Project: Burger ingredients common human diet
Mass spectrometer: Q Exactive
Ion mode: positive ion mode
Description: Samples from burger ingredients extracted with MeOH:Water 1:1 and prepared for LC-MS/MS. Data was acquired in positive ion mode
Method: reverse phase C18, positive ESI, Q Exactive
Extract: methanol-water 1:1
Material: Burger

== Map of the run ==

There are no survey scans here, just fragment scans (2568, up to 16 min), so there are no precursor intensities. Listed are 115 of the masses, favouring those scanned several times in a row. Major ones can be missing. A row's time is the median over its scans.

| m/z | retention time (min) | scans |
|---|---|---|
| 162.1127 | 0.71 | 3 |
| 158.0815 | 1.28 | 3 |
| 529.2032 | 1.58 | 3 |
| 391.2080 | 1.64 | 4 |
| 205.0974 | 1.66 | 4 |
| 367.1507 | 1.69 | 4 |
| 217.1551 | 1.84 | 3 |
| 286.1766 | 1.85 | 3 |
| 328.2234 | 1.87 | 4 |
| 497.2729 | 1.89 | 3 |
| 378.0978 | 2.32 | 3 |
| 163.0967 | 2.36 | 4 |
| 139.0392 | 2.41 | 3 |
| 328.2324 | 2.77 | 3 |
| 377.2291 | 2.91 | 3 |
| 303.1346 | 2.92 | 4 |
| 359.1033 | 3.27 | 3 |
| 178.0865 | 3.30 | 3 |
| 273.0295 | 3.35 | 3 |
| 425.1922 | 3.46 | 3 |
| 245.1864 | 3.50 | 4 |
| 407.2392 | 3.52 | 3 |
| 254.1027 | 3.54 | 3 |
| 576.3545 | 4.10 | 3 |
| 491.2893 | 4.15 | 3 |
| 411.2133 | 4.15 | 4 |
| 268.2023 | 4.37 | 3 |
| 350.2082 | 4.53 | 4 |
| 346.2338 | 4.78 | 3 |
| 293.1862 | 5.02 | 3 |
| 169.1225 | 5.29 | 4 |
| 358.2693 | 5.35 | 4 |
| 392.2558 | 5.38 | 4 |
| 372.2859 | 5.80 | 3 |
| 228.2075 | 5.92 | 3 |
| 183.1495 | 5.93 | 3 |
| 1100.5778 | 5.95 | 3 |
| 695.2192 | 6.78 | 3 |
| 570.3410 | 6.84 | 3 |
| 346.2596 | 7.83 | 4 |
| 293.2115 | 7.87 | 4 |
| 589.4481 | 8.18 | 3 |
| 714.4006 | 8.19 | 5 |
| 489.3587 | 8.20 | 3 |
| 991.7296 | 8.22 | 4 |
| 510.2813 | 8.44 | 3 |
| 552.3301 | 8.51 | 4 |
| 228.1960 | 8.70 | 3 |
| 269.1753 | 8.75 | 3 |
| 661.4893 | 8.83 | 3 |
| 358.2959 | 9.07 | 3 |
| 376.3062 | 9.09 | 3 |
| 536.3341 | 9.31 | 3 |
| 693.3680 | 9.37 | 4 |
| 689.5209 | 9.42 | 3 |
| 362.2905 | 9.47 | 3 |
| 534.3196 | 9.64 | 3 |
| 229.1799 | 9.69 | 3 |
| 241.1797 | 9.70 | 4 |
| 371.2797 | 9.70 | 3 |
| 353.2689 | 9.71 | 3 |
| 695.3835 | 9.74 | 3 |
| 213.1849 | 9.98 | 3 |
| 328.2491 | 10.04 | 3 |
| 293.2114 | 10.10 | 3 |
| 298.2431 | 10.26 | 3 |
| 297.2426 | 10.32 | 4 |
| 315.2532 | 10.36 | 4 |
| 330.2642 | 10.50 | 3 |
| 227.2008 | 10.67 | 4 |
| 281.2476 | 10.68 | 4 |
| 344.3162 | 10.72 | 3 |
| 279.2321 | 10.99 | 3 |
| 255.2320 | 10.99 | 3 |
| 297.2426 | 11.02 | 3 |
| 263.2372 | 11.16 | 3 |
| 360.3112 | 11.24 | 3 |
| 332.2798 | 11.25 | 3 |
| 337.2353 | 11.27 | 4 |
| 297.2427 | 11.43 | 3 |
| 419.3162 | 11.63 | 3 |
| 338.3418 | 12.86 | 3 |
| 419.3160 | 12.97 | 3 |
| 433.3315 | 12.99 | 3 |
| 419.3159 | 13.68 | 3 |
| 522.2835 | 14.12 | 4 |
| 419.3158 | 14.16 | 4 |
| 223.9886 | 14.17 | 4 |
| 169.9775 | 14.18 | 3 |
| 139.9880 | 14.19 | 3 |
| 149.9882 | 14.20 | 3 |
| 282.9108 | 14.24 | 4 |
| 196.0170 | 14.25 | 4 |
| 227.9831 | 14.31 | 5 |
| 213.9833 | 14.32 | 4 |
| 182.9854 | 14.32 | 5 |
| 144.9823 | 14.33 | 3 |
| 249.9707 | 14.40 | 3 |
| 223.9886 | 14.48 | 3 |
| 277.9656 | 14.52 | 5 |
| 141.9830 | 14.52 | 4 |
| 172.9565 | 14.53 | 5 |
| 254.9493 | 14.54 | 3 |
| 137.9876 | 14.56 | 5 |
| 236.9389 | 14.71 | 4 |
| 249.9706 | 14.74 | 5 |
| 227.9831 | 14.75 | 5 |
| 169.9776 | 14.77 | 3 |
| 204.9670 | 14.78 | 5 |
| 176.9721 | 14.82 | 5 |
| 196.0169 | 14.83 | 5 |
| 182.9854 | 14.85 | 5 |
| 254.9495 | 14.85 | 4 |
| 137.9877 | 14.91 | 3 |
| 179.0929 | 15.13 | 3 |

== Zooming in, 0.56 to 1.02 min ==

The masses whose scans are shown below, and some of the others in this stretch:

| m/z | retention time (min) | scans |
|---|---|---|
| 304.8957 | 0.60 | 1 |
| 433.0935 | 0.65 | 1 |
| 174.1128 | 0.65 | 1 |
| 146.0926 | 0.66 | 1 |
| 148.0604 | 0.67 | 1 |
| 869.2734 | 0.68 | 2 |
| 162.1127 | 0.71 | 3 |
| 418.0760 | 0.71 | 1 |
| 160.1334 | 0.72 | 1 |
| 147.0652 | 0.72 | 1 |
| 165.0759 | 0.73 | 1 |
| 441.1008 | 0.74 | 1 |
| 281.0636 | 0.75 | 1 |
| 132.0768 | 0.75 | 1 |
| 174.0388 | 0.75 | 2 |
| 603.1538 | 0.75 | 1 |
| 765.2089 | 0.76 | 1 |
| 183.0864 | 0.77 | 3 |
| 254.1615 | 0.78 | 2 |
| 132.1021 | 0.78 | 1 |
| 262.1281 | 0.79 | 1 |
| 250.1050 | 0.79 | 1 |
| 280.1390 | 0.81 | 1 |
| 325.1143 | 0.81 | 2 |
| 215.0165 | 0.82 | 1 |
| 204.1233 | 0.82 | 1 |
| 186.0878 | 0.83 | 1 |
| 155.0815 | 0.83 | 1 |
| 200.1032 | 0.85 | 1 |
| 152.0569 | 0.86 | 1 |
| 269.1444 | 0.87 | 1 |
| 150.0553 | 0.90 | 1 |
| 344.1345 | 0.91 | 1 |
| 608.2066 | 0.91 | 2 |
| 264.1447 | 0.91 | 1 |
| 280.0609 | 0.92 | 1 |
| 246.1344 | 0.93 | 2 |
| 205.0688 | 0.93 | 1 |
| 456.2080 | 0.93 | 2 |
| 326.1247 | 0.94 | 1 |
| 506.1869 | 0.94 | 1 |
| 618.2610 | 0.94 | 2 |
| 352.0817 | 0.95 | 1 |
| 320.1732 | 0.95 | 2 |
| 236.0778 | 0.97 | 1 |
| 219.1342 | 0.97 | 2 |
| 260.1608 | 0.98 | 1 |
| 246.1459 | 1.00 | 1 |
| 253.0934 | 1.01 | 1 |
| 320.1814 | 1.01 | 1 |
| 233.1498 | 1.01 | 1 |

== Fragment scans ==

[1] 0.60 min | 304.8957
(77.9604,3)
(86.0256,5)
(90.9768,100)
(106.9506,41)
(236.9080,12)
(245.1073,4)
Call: Likely inorganic or metal-containing ion. This scan alone may not settle the call.

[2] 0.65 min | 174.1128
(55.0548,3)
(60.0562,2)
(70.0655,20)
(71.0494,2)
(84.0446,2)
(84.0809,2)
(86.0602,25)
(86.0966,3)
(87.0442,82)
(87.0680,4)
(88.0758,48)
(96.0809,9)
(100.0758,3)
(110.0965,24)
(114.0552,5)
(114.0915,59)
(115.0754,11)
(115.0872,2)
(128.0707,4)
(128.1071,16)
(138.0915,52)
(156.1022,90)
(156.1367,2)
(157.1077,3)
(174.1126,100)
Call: Level 3: related to the [M+H]+ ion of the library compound, CC(CO)NCCCC(=O)O, with +C (+12.0000 Da). That gives C8H15NO3 ([M+H]+). The scaffold is a hypothesis.
Peak formulas, by exact mass: 70.0655: C4H8N+ (C4H8O3 lost) | 86.0602: C4H8NO+ (C4H8O2 lost) | 87.0442: C4H7O2+ (C4H9NO lost) | 88.0758: C4H10NO+ (C4H6O2 lost) | 110.0965: C7H12N+ (CH2O2 + H2O lost) | 114.0915: C6H12NO+ (C2H4O2 lost) | 138.0915: C8H12NO+ (2 H2O lost) | 156.1022: C8H14NO2+ (H2O lost) | 174.1126: precursor

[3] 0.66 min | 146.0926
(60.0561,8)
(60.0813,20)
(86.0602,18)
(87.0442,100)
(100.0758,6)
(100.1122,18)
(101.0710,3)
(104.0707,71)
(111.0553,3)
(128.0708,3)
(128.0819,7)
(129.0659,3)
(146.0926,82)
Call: Likely formula C5H11N3O2 ([M+H]+, ion C5H12N3O2+).
Peak formulas, by exact mass: 60.0813: C3H10N+ (C2H2N2O2 lost) | 86.0602: C4H8NO+ (CH4N2O lost) | 87.0442: C4H7O2+ (CH5N3 lost) | 104.0707: C4H10NO2+ (CH2N2 lost) | 128.0819: C5H10N3O+ (H2O lost) | 146.0926: precursor

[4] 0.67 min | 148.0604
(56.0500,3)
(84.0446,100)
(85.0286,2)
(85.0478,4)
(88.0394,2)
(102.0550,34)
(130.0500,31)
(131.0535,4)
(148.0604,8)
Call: C5H9NO4, seen as [M+H]+. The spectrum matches glutamic acid, NC(CCC(=O)O)C(=O)O (MSI level 2).
Peak formulas, by exact mass: 56.0500: C3H6N+ (C2H4O4 lost) | 84.0446: C4H6NO+ (CH2O2 + H2O lost) | 85.0286: C4H5O2+ (CH5NO2 lost) | 102.0550: C4H8NO2+ (CH2O2 lost) | 130.0500: C5H8NO3+ (H2O lost) | 148.0604: precursor

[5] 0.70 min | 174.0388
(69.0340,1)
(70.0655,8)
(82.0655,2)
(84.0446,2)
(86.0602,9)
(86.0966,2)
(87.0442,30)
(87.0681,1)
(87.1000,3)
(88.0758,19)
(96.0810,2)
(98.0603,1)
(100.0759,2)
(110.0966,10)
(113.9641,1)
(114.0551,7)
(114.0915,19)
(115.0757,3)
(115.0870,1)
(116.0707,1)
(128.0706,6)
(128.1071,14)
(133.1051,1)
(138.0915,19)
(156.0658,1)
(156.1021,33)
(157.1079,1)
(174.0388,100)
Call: The ion is C5H5N5NaO+. Another ion of the same compound would help confirm this. Much of the strong signal is not assigned to this ion.

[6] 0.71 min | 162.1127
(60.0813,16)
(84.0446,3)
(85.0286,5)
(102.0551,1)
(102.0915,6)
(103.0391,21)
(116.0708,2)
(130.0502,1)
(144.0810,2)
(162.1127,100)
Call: The ion is C7H16NO3+.
Peak formulas, by exact mass: 60.0813: C3H10N+ (C4H6O3 lost) | 84.0446: C4H6NO+ | 85.0286: C4H5O2+ | 102.0915: C5H12NO+ (C2H4O2 lost) | 103.0391: C4H7O3+ (C3H9N lost) | 116.0708: C5H10NO2+ (C2H6O lost) | 162.1127: precursor

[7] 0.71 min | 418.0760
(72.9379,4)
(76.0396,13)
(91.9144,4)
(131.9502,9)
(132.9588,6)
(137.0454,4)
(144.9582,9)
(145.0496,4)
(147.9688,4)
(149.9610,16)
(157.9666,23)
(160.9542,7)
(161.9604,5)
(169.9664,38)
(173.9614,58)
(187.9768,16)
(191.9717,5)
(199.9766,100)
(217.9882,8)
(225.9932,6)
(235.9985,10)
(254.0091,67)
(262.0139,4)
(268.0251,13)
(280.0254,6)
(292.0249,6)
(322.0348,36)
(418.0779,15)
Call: Likely inorganic or metal-containing ion.

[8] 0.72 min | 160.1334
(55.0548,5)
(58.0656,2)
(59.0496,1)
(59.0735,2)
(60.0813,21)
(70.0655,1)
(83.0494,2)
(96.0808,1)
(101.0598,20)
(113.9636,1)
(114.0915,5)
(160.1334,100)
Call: The ion is C8H18NO2+.
Peak formulas, by exact mass: 55.0548: C4H7+ (C4H11NO2 lost) | 58.0656: C3H8N+ (C5H10O2 lost) | 59.0496: C3H7O+ (C5H11NO lost) | 60.0813: C3H10N+ (C5H8O2 lost) | 83.0494: C5H7O+ | 101.0598: C5H9O2+ (C3H9N lost) | 114.0915: C6H12NO+ (C2H6O lost) | 160.1334: precursor

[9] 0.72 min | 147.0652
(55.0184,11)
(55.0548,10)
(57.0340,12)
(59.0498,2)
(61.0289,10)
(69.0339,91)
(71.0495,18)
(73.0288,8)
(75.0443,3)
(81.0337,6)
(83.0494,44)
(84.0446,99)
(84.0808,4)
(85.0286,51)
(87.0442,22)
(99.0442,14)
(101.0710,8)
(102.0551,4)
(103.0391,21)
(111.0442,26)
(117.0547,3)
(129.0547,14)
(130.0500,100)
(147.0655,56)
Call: The ion is C6H11O4+.
Peak formulas, by exact mass: 55.0184: C3H3O+ (C3H8O3 lost) | 55.0548: C4H7+ (C2H4O4 lost) | 57.0340: C3H5O+ (C3H6O3 lost) | 61.0289: C2H5O2+ (C4H6O2 lost) | 69.0339: C4H5O+ (C2H6O3 lost) | 71.0495: C4H7O+ (C2H4O3 lost) | 73.0288: C3H5O2+ (C3H6O2 lost) | 81.0337: C5H5O+ | 83.0494: C5H7O+ (CH2O2 + H2O lost) | 85.0286: C4H5O2+ (C2H6O2 lost) | 87.0442: C4H7O2+ (C2H4O2 lost) | 99.0442: C5H7O2+ (CH4O2 lost) | 103.0391: C4H7O3+ (C2H4O lost) | 111.0442: C6H7O2+ (2 H2O lost) | 129.0547: C6H9O3+ (H2O lost) | 147.0655: precursor

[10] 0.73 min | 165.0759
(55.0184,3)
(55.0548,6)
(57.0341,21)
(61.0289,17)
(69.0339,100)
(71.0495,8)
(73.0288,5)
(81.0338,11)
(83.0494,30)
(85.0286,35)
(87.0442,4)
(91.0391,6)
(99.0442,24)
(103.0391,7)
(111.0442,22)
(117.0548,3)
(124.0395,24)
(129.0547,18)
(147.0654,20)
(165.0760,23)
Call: The ion is C6H13O5+. Class: Organooxygen compounds.
Peak formulas, by exact mass: 55.0548: C4H7+ (C2H6O5 lost) | 57.0341: C3H5O+ (C3H8O4 lost) | 61.0289: C2H5O2+ (C4H8O3 lost) | 69.0339: C4H5O+ | 71.0495: C4H7O+ (C2H6O4 lost) | 73.0288: C3H5O2+ (C3H8O3 lost) | 81.0338: C5H5O+ | 83.0494: C5H7O+ | 85.0286: C4H5O2+ | 87.0442: C4H7O2+ (C2H6O3 lost) | 91.0391: C3H7O3+ (C3H6O2 lost) | 99.0442: C5H7O2+ | 103.0391: C4H7O3+ (C2H6O2 lost) | 111.0442: C6H7O2+ (3 H2O lost) | 129.0547: C6H9O3+ (2 H2O lost) | 147.0654: C6H11O4+ (H2O lost) | 165.0760: precursor

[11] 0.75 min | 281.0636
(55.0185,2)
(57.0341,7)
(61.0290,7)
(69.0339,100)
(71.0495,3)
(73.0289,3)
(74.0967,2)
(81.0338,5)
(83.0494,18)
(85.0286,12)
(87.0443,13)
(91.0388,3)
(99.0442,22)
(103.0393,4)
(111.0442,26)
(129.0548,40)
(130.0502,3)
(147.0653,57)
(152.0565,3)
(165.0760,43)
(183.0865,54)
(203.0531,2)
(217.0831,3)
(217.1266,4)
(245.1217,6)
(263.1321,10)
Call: Tentative composition C11H14NaO7+. This spectrum alone may not be enough to confirm it.
Peak formulas, by exact mass: 57.0341: C3H5O+ | 61.0290: C2H5O2+ | 69.0339: C4H5O+ | 81.0338: C5H5O+ | 83.0494: C5H7O+ (C6H7NaO6 lost) | 85.0286: C4H5O2+ (C7H9NaO5 lost) | 87.0443: C4H7O2+ (C7H7NaO5 lost) | 99.0442: C5H7O2+ (C6H7NaO5 lost) | 103.0393: C4H7O3+ (C7H7NaO4 lost) | 111.0442: C6H7O2+ (C5H7NaO5 lost) | 129.0548: C6H9O3+ (C5H5NaO4 lost) | 147.0653: C6H11O4+ (C5H3NaO3 lost)

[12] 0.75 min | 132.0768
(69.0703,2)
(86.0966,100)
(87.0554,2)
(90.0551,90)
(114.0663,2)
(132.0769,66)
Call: The ion is C4H10N3O2+.

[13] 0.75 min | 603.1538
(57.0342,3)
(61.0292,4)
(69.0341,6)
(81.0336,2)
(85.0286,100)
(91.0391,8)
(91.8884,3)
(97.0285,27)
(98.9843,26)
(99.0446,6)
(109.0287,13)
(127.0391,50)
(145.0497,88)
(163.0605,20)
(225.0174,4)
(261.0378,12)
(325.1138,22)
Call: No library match. No confident formula. By mass alone: 163.0605 C6H11O5+, 145.0497 C6H9O4+, 127.0391 C6H7O3+, 109.0287 C6H5O2+, 99.0446 C5H7O2+, 97.0285 C5H5O2+, 91.0391 C3H7O3+, 85.0286 C4H5O2+, 69.0341 C4H5O+. Possible markers: 163.0605 (hexose oxonium).

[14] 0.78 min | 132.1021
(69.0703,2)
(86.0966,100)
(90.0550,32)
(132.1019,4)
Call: Tentatively Leucine, CC(C)CC(N)C(=O)O or a related isomer (C6H13NO2, [M+H]+).
Peak formulas, by exact mass: 86.0966: C5H12N+ (CH2O2 lost) | 90.0550: C3H8NO2+ (C3H6 lost) | 132.1019: precursor

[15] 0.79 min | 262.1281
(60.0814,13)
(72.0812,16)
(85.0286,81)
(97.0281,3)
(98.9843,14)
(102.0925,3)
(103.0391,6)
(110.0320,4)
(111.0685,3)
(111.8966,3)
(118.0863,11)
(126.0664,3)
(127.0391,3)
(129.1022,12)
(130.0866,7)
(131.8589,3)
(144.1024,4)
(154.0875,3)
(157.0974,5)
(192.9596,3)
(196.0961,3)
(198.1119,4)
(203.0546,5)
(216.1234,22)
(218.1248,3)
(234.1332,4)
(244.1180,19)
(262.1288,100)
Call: Lipid: CAR 4:1;O2 (C11H19NO6, [M+H]+). Only the carbons, unsaturation and extra oxygens of the chain are known.
Peak formulas, by exact mass: 60.0814: C3H10N+ | 72.0812: C4H10N+ (C7H10O6 lost) | 85.0286: C4H5O2+ (C7H15NO4 lost) | 103.0391: C4H7O3+ (C7H13NO3 lost) | 118.0863: C5H12NO2+ (C6H8O4 lost) | 130.0866: C6H12NO2+ (C5H8O4 lost) | 144.1024: C7H14NO2+ (C4H6O4 lost) | 196.0961: C10H14NO3+ | 198.1119: C10H16NO3+ (CH2O2 + H2O lost) | 203.0546: C8H11O6+ (C3H9N lost) | 216.1234: C10H18NO4+ (CH2O2 lost) | 234.1332: C10H20NO5+ (CO lost) | 244.1180: C11H18NO5+ (H2O lost) | 262.1288: precursor

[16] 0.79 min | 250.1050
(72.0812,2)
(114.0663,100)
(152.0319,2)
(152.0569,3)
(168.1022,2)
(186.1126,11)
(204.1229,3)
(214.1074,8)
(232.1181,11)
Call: Tentative composition C11H17NNaO4+. Another ion of the same compound would help confirm this.

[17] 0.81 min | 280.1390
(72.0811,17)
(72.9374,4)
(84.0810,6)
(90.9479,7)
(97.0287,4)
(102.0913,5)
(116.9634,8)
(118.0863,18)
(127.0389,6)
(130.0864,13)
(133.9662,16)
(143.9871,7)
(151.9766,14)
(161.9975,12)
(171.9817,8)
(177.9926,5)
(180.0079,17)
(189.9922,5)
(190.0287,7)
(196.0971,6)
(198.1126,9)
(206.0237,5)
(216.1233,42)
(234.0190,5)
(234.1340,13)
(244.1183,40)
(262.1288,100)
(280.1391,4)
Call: Likely formula C11H21NO7 ([M+H]+, ion C11H22NO7+). Class: Carboxylic acids and derivatives.
Peak formulas, by exact mass: 72.0811: C4H10N+ | 84.0810: C5H10N+ (C6H12O7 lost) | 97.0287: C5H5O2+ | 102.0913: C5H12NO+ (C6H10O6 lost) | 118.0863: C5H12NO2+ (C6H10O5 lost) | 127.0389: C6H7O3+ | 130.0864: C6H12NO2+ (C5H10O5 lost) | 196.0971: C10H14NO3+ | 198.1126: C10H16NO3+ | 216.1233: C10H18NO4+ (CH2O2 + H2O lost) | 234.1340: C10H20NO5+ (CH2O2 lost) | 244.1183: C11H18NO5+ (2 H2O lost) | 262.1288: C11H20NO6+ (H2O lost) | 280.1391: precursor
Possible structures for C11H21NO7 [M+H]+ (probability): N-(1-Deoxy-1-fructosyl)valine, CC(C)C(NCC1(O)OC(CO)C(O)C1O)C(=O)O 15% | CC(C)C(NCC(=O)C(O)C(O)C(O)CO)C(=O)O 8% | N-(1-deoxy-fructopyranos-1-yl)-valine betaine, CC(C)C(NCC1(O)OCC(O)C(O)C1O)C(=O)O 7% | something else 70%

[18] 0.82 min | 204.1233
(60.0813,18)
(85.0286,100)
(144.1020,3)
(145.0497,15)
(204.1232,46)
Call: The ion is C9H18NO4+.
Peak formulas, by exact mass: 60.0813: C3H10N+ (C6H8O4 lost) | 85.0286: C4H5O2+ (C5H13NO2 lost) | 145.0497: C6H9O4+ (C3H9N lost) | 204.1232: precursor

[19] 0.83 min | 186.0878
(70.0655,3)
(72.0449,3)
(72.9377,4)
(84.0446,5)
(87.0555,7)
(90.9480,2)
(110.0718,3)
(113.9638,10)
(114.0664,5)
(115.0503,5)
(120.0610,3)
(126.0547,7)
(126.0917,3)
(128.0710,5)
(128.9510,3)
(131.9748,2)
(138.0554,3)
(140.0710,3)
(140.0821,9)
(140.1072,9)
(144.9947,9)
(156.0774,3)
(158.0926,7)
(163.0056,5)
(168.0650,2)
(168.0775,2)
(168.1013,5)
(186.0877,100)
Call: Likely formula C7H11N3O3 ([M+H]+, ion C7H12N3O3+).
Peak formulas, by exact mass: 70.0655: C4H8N+ (C3H4N2O3 lost) | 72.0449: C3H6NO+ (C4H6N2O2 lost) | 84.0446: C4H6NO+ (C3H6N2O2 lost) | 87.0555: C3H7N2O+ (C4H5NO2 lost) | 110.0718: C5H8N3+ (C2H4O3 lost) | 114.0664: C4H8N3O+ (C3H4O2 lost) | 115.0503: C4H7N2O2+ (C3H5NO lost) | 126.0547: C6H8NO2+ (CH4N2O lost) | 128.0710: C6H10NO2+ (CH2N2O lost) | 140.0821: C6H10N3O+ (CH2O2 lost) | 156.0774: C6H10N3O2+ (CH2O lost) | 158.0926: C6H12N3O2+ (CO lost) | 168.0775: C7H10N3O2+ (H2O lost) | 186.0877: precursor

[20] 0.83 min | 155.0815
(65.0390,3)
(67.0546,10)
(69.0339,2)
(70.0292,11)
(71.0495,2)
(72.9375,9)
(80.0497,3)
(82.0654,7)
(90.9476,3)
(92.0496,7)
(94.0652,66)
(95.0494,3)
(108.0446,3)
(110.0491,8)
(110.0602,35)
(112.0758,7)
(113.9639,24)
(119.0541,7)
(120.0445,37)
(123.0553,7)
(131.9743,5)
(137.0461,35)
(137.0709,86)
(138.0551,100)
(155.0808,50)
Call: Likely formula C7H10N2O2 ([M+H]+, ion C7H11N2O2+).
Peak formulas, by exact mass: 67.0546: C5H7+ (C2H4N2O2 lost) | 70.0292: C3H4NO+ (C4H7NO lost) | 82.0654: C5H8N+ (C2H3NO2 lost) | 92.0496: C6H6N+ (CH5NO2 lost) | 94.0652: C6H8N+ (CH3NO2 lost) | 110.0602: C6H8NO+ (CH3NO lost) | 112.0758: C6H10NO+ (HNCO lost) | 120.0445: C7H6NO+ (H2O + NH3 lost) | 123.0553: C6H7N2O+ (CH4O lost) | 137.0709: C7H9N2O+ (H2O lost) | 138.0551: C7H8NO2+ (NH3 lost) | 155.0808: precursor

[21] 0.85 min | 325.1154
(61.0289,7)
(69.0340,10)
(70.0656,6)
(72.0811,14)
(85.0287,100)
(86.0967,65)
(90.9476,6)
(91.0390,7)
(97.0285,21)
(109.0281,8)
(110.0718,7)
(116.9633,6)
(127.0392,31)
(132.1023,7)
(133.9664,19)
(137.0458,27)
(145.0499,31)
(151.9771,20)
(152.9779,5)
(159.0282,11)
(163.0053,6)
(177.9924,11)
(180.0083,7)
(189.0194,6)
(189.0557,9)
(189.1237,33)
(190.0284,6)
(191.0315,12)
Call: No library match. No confident formula. By mass alone: 145.0499 C6H9O4+, 137.0458 C5H5N4O+, 132.1023 C6H14NO2+, 127.0392 C6H7O3+, 97.0285 C5H5O2+, 91.0390 C3H7O3+, 86.0967 C5H12N+, 85.0287 C4H5O2+, 72.0811 C4H10N+, 70.0656 C4H8N+, 69.0340 C4H5O+, 61.0289 C2H5O2+. Possible markers: 86.0967 (leucine or isoleucine immonium).

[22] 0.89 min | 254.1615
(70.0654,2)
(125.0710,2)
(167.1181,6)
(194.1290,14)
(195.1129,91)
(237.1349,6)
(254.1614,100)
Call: The ion is C11H20N5O2+.
Peak formulas, by exact mass: 167.1181: C9H15N2O+ (C2H5N3O lost) | 194.1290: C10H16N3O+ (CH4N2O lost) | 195.1129: C10H15N2O2+ (CH5N3 lost) | 237.1349: C11H17N4O2+ (NH3 lost) | 254.1614: precursor

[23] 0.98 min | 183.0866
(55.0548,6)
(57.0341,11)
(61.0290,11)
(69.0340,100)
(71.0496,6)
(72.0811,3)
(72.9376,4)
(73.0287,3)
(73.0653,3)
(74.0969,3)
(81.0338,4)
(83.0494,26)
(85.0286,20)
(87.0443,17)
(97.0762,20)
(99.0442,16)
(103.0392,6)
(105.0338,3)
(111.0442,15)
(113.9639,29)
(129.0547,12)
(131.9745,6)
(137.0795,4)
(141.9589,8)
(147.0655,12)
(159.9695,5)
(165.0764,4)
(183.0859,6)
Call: Formula C6H14O6, ion [M+H]+. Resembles Mannitol (OCC(O)C(O)C(O)C(O)CO) but not peak for peak; possibly an isomer.
Peak formulas, by exact mass: 55.0548: C4H7+ | 57.0341: C3H5O+ | 61.0290: C2H5O2+ (C4H10O4 lost) | 69.0340: C4H5O+ | 71.0496: C4H7O+ | 73.0287: C3H5O2+ | 81.0338: C5H5O+ | 83.0494: C5H7O+ | 85.0286: C4H5O2+ | 87.0443: C4H7O2+ | 99.0442: C5H7O2+ | 103.0392: C4H7O3+ | 111.0442: C6H7O2+ | 129.0547: C6H9O3+ (3 H2O lost) | 147.0655: C6H11O4+ (2 H2O lost) | 165.0764: C6H13O5+ (H2O lost) | 183.0859: precursor

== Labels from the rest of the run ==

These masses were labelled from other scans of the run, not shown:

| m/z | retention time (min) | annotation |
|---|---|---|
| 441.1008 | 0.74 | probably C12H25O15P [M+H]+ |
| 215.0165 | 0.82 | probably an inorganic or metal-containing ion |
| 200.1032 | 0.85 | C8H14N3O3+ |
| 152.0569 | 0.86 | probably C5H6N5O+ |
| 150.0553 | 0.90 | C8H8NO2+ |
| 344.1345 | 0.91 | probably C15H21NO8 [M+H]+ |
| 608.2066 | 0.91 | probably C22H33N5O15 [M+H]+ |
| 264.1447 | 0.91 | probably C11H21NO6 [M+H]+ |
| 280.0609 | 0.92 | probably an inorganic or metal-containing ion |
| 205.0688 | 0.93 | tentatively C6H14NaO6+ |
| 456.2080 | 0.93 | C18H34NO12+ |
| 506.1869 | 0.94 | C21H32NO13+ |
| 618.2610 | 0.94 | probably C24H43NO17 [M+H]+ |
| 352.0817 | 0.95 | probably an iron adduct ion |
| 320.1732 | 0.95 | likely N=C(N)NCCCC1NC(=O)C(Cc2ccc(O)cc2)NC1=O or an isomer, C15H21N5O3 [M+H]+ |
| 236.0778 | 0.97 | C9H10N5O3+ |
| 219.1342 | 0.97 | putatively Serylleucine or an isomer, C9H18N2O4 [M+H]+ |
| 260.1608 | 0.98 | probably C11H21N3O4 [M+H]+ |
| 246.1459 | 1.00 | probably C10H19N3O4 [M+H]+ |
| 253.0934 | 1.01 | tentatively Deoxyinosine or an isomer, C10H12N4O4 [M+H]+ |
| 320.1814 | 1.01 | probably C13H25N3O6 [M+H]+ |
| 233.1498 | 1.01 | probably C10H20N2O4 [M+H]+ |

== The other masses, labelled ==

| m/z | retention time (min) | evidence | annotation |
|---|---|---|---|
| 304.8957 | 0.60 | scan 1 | probably an inorganic or metal-containing ion |
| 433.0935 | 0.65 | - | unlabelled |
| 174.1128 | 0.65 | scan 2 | probably C8H15NO3 [M+H]+ |
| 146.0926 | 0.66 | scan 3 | probably C5H11N3O2 [M+H]+ |
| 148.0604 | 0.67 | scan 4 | putatively glutamic acid, C5H9NO4 [M+H]+ |
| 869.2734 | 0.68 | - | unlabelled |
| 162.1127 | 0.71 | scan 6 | C7H16NO3+ |
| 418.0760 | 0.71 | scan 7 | probably an inorganic or metal-containing ion |
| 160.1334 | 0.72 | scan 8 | C8H18NO2+ |
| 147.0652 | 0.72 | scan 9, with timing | probably [M+H-2H2O]+ of the molecule that gives 183.0864 (tentatively Mannitol or an isomer) |
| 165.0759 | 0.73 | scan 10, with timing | probably [M+H-H2O]+ of the molecule that gives 183.0864 (tentatively Mannitol or an isomer) |
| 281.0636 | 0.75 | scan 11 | tentatively C11H14NaO7+ |
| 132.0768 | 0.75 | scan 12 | probably C4H10N3O2+ |
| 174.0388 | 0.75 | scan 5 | probably C5H5N5NaO+ (the spectrum may be mixed) |
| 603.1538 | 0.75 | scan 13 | unlabelled |
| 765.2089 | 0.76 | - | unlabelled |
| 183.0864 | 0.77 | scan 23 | tentatively Mannitol or an isomer, C6H14O6 [M+H]+ |
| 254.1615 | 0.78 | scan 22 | C11H20N5O2+ |
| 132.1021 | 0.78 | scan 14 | tentatively Leucine or an isomer, C6H13NO2 [M+H]+ |
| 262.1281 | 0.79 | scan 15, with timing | CAR 4:1;O2, C11H19NO6 [M+H]+, though it may just be [M+H-H2O]+ of the molecule that gives 280.1390 (C11H21NO7) |
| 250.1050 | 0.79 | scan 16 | tentatively C11H17NNaO4+ |
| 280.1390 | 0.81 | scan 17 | probably C11H21NO7 [M+H]+ |
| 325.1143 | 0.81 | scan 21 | unlabelled |
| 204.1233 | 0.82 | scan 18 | C9H18NO4+ |
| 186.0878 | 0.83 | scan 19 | probably C7H11N3O3 [M+H]+ |
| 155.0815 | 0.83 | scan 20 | probably C7H10N2O2 [M+H]+ |
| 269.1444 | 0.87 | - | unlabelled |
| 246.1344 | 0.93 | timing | probably [M+H-H2O]+ of the molecule that gives 264.1447 (C11H21NO6) |
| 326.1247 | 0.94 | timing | probably [M+H-H2O]+ of the molecule that gives 344.1345 (C15H21NO8) |

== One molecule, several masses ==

- At 0.77 min, 3 masses probably come from one molecule, tentatively Mannitol or an isomer (C6H14O6): 183.0864 [M+H]+, 165.0759 [M+H-H2O]+ and 147.0652 [M+H-2H2O]+.
- At 0.91 min, 2 masses probably come from one molecule, C15H21NO8: 344.1345 [M+H]+ and 326.1247 [M+H-H2O]+.
- At 0.91 min, 2 masses probably come from one molecule, C11H21NO6: 264.1447 [M+H]+ and 246.1344 [M+H-H2O]+.